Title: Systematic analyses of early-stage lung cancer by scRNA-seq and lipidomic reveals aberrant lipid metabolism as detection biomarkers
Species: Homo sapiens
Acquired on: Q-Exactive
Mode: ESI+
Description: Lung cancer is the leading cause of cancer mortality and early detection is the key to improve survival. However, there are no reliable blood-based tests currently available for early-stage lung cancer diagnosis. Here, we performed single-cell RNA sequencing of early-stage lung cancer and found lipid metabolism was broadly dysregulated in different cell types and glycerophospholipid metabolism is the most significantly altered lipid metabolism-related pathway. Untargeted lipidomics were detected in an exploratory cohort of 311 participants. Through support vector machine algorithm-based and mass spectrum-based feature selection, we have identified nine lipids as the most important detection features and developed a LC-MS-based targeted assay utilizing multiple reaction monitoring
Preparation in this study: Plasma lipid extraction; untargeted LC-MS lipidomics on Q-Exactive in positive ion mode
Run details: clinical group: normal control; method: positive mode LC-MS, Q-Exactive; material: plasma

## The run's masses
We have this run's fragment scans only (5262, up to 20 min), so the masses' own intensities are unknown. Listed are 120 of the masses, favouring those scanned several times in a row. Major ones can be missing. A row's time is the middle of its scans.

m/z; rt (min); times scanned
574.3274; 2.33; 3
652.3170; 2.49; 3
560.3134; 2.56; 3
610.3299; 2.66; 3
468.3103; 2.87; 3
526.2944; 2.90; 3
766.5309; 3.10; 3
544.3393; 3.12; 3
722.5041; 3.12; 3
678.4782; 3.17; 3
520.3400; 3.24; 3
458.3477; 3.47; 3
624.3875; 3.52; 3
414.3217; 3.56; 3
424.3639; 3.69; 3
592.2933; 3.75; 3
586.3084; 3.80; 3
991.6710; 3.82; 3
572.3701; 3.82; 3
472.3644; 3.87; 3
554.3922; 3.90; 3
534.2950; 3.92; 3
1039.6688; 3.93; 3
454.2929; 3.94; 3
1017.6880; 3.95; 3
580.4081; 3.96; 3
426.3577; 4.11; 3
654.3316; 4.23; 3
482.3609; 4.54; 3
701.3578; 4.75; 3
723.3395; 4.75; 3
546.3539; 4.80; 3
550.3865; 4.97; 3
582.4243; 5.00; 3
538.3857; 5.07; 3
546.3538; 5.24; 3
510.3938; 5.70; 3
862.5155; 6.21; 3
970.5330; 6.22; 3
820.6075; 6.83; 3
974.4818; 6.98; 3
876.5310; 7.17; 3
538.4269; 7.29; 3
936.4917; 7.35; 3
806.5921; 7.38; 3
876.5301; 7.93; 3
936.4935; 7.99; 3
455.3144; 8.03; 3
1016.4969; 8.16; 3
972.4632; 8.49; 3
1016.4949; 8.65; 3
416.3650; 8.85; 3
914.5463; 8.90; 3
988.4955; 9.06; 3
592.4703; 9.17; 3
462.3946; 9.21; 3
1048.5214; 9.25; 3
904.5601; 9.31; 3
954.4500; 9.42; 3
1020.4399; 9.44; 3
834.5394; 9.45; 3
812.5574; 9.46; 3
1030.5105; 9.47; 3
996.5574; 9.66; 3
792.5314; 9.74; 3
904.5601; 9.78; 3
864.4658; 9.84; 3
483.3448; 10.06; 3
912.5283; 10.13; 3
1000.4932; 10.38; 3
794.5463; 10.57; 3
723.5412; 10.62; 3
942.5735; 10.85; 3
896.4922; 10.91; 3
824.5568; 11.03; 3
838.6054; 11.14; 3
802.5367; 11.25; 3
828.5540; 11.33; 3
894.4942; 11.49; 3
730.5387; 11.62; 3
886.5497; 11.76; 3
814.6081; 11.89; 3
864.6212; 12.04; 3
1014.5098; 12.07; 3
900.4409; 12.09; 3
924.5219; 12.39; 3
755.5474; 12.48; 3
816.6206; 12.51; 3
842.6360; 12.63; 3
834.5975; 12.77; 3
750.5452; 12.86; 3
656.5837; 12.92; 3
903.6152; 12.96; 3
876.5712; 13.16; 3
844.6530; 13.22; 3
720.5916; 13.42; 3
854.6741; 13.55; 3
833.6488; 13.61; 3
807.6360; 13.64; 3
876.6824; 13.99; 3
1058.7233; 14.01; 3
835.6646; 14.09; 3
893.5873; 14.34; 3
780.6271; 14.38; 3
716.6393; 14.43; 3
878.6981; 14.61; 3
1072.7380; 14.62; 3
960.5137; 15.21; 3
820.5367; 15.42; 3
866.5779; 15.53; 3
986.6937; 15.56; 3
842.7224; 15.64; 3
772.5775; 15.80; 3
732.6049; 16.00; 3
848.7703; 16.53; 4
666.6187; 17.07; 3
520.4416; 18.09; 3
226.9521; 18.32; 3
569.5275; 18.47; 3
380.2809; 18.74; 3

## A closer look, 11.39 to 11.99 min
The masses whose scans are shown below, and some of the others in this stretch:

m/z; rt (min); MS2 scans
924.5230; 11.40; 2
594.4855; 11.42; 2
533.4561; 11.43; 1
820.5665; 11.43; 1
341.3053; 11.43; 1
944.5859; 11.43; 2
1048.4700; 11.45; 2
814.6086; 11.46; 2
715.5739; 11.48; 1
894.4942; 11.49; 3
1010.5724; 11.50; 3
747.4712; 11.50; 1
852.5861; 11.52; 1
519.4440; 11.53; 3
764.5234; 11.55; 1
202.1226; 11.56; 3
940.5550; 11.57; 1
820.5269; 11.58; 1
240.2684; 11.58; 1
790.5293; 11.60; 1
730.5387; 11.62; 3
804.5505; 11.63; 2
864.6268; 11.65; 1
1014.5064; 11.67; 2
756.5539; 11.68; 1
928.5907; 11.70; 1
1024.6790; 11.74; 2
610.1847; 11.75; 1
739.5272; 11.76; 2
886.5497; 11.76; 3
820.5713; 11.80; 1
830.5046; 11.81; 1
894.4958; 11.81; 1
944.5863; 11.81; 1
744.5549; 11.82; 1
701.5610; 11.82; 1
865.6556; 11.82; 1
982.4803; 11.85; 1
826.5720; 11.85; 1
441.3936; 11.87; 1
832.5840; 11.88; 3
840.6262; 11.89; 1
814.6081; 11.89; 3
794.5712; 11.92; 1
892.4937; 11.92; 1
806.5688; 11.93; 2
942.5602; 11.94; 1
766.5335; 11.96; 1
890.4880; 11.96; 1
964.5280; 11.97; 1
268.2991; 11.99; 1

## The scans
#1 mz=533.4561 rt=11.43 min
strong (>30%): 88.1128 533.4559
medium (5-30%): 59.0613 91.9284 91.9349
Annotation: Ion formula C32H62NaO4+; adduct and structure open. This ion alone may not settle the call. Some main peaks are unassigned, so the spectrum may be mixed.

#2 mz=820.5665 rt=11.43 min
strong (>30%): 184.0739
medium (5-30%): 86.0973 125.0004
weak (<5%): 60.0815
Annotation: Tentative composition C43H83NO11P+. Likely class: Glycerophospholipids.
Fragment ions:
- 125.0004 C2H6O4P+
- 86.0973 C5H12N+
- 60.0815 C3H10N+

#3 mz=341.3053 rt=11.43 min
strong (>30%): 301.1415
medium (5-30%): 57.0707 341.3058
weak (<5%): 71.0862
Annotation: Ion formula C21H41O3+; adduct and structure open. Some main peaks are unassigned, so the spectrum may be mixed.

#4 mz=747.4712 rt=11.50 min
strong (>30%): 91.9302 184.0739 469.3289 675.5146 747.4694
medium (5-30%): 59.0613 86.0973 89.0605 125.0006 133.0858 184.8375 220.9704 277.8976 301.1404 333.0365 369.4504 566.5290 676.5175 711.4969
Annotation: Precursor loses HCl to 711.4969. Small ions: 89.0605 C4H9O2+, 86.0973 C5H12N+, 59.0613 C2H7N2+. Formula: undetermined. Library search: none.

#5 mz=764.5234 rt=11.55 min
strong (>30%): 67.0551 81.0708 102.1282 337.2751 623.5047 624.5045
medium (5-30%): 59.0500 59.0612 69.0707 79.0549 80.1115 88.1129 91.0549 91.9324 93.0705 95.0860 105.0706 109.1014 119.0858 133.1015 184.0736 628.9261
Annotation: Ion formula C43H75NO8P+; adduct and structure open. Likely class: Glycerophospholipids.
Fragment ions:
- 337.2751 C21H37O3+
- 133.1015 C10H13+
- 119.0858 C9H11+
- 109.1014 C8H13+
- 105.0706 C8H9+
- 102.1282 C6H16N+
- 95.0860 C7H11+
- 93.0705 C7H9+
- 91.0549 C7H7+
- 88.1129 C5H14N+
- 81.0708 C6H9+
- 79.0549 C6H7+
- 69.0707 C5H9+
- 67.0551 C5H7+
- 59.0500 C3H7O+

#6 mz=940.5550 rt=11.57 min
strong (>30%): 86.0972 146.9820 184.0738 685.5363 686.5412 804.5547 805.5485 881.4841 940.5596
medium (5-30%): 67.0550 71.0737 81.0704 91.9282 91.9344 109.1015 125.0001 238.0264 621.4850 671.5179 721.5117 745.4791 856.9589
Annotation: Precursor loses C3H9N to 881.4841. Small ions: 86.0972 C5H12N+, 81.0704 C6H9+, 67.0550 C5H7+. Formula: undetermined. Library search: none.

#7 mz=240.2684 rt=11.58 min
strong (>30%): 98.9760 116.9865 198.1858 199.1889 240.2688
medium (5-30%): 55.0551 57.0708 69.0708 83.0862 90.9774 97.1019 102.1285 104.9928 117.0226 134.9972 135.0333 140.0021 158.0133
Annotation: Tentative composition C16H34N+. The call may need more than this one scan. Some main peaks are unassigned, so the spectrum may be mixed.

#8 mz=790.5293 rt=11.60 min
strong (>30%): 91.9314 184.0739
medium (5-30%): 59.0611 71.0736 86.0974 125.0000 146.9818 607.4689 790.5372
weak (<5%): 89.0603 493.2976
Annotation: Small ions: 86.0974 C5H12N+, 59.0611 C2H7N2+. Formula: undetermined. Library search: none.

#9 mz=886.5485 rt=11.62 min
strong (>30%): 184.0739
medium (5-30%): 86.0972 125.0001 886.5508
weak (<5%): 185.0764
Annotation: Tentative composition C48H82NNaO10P+. This ion alone may not settle the call.
Fragment ions:
- 86.0972 C5H12N+

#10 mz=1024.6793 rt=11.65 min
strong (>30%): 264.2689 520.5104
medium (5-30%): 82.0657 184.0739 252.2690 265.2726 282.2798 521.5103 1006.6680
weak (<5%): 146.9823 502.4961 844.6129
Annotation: Likely formula C52H97NO18 ([M+H]+, ion C52H98NO18+). Likely class: Sphingolipids.
Fragment ions:
- 1006.6680 C52H96NO17+ (loss of H2O)
- 282.2798 C18H36NO+
- 264.2689 C18H34N+
- 252.2690 C17H34N+
- 82.0657 C5H8N+

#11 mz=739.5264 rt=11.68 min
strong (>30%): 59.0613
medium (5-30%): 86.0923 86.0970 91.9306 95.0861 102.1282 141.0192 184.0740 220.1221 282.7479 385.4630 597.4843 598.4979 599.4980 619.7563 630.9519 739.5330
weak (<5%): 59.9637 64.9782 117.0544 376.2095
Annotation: Ion formula C42H76O8P+; adduct and structure open. This ion alone may not settle the call. Some main peaks are unassigned, so the spectrum may be mixed.

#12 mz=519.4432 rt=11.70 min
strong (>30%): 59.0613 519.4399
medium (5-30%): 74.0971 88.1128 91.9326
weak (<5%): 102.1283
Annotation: Tentative composition C31H60NaO4+. This ion alone may not settle the call. Some main peaks are unassigned, so the spectrum may be mixed.

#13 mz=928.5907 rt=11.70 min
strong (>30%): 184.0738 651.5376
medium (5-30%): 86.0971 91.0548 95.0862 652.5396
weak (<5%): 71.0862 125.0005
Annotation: Tentative composition C49H87NO13P+. A better scan would help confirm this.
Fragment ions:
- 125.0005 C2H6O4P+
- 95.0862 C7H11+
- 91.0548 C7H7+
- 71.0862 C5H11+

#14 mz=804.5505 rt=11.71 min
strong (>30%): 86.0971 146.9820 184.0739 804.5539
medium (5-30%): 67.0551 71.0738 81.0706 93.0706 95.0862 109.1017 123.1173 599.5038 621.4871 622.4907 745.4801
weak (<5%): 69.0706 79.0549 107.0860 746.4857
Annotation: Likely formula C44H80NO8P ([M+Na]+, ion C44H80NNaO8P+). Likely class: Glycerophospholipids.
Fragment ions:
- 804.5539 C44H80NNaO8P+ (precursor)
- 745.4801 C41H71NaO8P+ (loss of C3H9N)
- 146.9820 C2H5NaO4P+
- 123.1173 C9H15+
- 109.1017 C8H13+
- 107.0860 C8H11+
- 95.0862 C7H11+
- 93.0706 C7H9+
- 86.0971 C5H12N+
- 81.0706 C6H9+
- 79.0549 C6H7+
- 69.0706 C5H9+
- 67.0551 C5H7+

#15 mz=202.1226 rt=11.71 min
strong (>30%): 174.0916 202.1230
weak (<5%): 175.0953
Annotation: [M+H]+ of C13H15NO; best candidate, uncertain: 6-ethoxy-2,4-dimethylquinoline, CCOc1ccc2nc(C)cc(C)c2c1. Likely class: Quinolines and derivatives.
Ranked candidates for C13H15NO [M+H]+:
- 6-ethoxy-2,4-dimethylquinoline, CCOc1ccc2nc(C)cc(C)c2c1: 67%
- none of these: 33%
Fragment ions:
- 202.1230 C13H16NO+ (precursor)
- 174.0916 C11H12NO+ (loss of C2H4)

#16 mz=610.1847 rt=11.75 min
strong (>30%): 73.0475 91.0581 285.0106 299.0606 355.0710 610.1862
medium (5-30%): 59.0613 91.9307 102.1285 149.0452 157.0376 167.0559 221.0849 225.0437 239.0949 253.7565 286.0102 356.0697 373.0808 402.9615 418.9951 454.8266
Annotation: Reads as siloxane background ion.

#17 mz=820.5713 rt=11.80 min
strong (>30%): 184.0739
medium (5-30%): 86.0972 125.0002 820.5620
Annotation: Tentative composition C43H83NO11P+. Likely class: Glycerophospholipids.
Fragment ions:
- 125.0002 C2H6O4P+
- 86.0972 C5H12N+

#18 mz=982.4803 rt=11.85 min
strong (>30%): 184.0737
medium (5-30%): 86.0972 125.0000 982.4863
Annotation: Tentative composition C49H79KNNaO13P+. This ion alone may not settle the call.
Fragment ions:
- 982.4863 C49H79KNNaO13P+ (precursor)
- 86.0972 C5H12N+

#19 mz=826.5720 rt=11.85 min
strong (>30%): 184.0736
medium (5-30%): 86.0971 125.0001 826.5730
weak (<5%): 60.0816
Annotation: Tentative composition C49H81NO7P+. This ion alone may not settle the call.
Fragment ions:
- 826.5730 C49H81NO7P+ (precursor)
- 125.0001 C2H6O4P+
- 86.0971 C5H12N+
- 60.0816 C3H10N+

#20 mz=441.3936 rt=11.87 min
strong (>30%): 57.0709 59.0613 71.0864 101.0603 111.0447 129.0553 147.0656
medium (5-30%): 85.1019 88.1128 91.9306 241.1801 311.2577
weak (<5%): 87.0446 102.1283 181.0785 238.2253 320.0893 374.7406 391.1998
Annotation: Likely formula C27H52O4 ([M+H]+, ion C27H53O4+). Likely class: Fatty Acyls.
Ranked candidates for C27H52O4 [M+H]+:
- CCCCCCCCCCCCCOC(=O)CCCCC(=O)OCCCCCCCC (in silico): 14%
- none of these: 86%
Fragment ions:
- 311.2577 C19H35O3+
- 241.1801 C14H25O3+
- 147.0656 C6H11O4+
- 129.0553 C6H9O3+
- 111.0447 C6H7O2+
- 101.0603 C5H9O2+
- 87.0446 C4H7O2+
- 85.1019 C6H13+
- 71.0864 C5H11+
- 57.0709 C4H9+

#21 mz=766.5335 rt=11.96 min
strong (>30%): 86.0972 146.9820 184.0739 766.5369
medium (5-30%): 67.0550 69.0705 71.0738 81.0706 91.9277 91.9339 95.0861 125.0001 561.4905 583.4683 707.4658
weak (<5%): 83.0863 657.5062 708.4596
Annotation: Tentative composition C41H78NNaO8P+. Likely class: Glycerophospholipids.
Fragment ions:
- 766.5369 C41H78NNaO8P+ (precursor)
- 708.4596 C37H68NNaO8P+ (loss of C4H10)
- 707.4658 C38H69NaO8P+ (loss of C3H9N)
- 146.9820 C2H5NaO4P+
- 95.0861 C7H11+
- 86.0972 C5H12N+
- 83.0863 C6H11+
- 81.0706 C6H9+
- 69.0705 C5H9+
- 67.0550 C5H7+

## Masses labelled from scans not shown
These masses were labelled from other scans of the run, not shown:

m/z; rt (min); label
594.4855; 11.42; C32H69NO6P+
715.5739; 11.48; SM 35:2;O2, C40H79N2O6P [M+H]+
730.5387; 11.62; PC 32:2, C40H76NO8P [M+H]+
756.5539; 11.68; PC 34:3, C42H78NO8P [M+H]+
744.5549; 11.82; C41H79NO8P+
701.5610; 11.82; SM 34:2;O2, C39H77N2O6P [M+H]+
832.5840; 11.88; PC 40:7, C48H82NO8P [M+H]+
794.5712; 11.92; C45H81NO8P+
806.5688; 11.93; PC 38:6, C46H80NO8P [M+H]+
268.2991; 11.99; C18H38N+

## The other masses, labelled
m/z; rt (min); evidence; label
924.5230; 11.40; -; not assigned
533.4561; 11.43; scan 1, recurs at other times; probably C32H62NaO4+ (the spectrum may be mixed) (perhaps background, or a peak's tail)
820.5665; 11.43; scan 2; tentatively C43H83NO11P+
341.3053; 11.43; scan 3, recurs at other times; probably C21H41O3+ (the spectrum may be mixed) (perhaps background, or a peak's tail)
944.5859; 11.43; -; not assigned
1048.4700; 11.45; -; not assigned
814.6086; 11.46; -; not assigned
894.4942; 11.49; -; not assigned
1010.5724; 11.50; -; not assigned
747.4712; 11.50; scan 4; not assigned
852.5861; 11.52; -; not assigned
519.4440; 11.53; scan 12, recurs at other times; tentatively C31H60NaO4+ (the spectrum may be mixed) (perhaps background, or a peak's tail)
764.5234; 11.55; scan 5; C43H75NO8P+
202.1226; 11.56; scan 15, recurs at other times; tentatively 6-ethoxy-2,4-dimethylquinoline, C13H15NO [M+H]+ (perhaps background, or a peak's tail)
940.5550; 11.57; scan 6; not assigned
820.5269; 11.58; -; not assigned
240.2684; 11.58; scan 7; tentatively C16H34N+ (the spectrum may be mixed)
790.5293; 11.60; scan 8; not assigned
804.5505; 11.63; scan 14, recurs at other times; probably C44H80NO8P [M+Na]+ (perhaps background, or a peak's tail)
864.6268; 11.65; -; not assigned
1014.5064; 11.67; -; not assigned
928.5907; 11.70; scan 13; tentatively C49H87NO13P+
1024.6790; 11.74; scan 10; probably C52H97NO18 [M+H]+
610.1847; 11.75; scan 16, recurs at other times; probably a siloxane background ion (perhaps background, or a peak's tail)
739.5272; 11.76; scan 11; probably C42H76O8P+ (the spectrum may be mixed)
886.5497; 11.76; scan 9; tentatively C48H82NNaO10P+
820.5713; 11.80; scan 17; tentatively C43H83NO11P+
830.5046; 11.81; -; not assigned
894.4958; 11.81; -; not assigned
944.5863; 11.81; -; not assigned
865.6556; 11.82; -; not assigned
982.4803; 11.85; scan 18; tentatively C49H79KNNaO13P+
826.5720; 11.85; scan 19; tentatively C49H81NO7P+
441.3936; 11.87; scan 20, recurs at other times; probably C27H52O4 [M+H]+ (perhaps background, or a peak's tail)
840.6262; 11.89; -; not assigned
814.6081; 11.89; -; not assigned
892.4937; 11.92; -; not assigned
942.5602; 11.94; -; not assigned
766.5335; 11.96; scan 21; tentatively C41H78NNaO8P+
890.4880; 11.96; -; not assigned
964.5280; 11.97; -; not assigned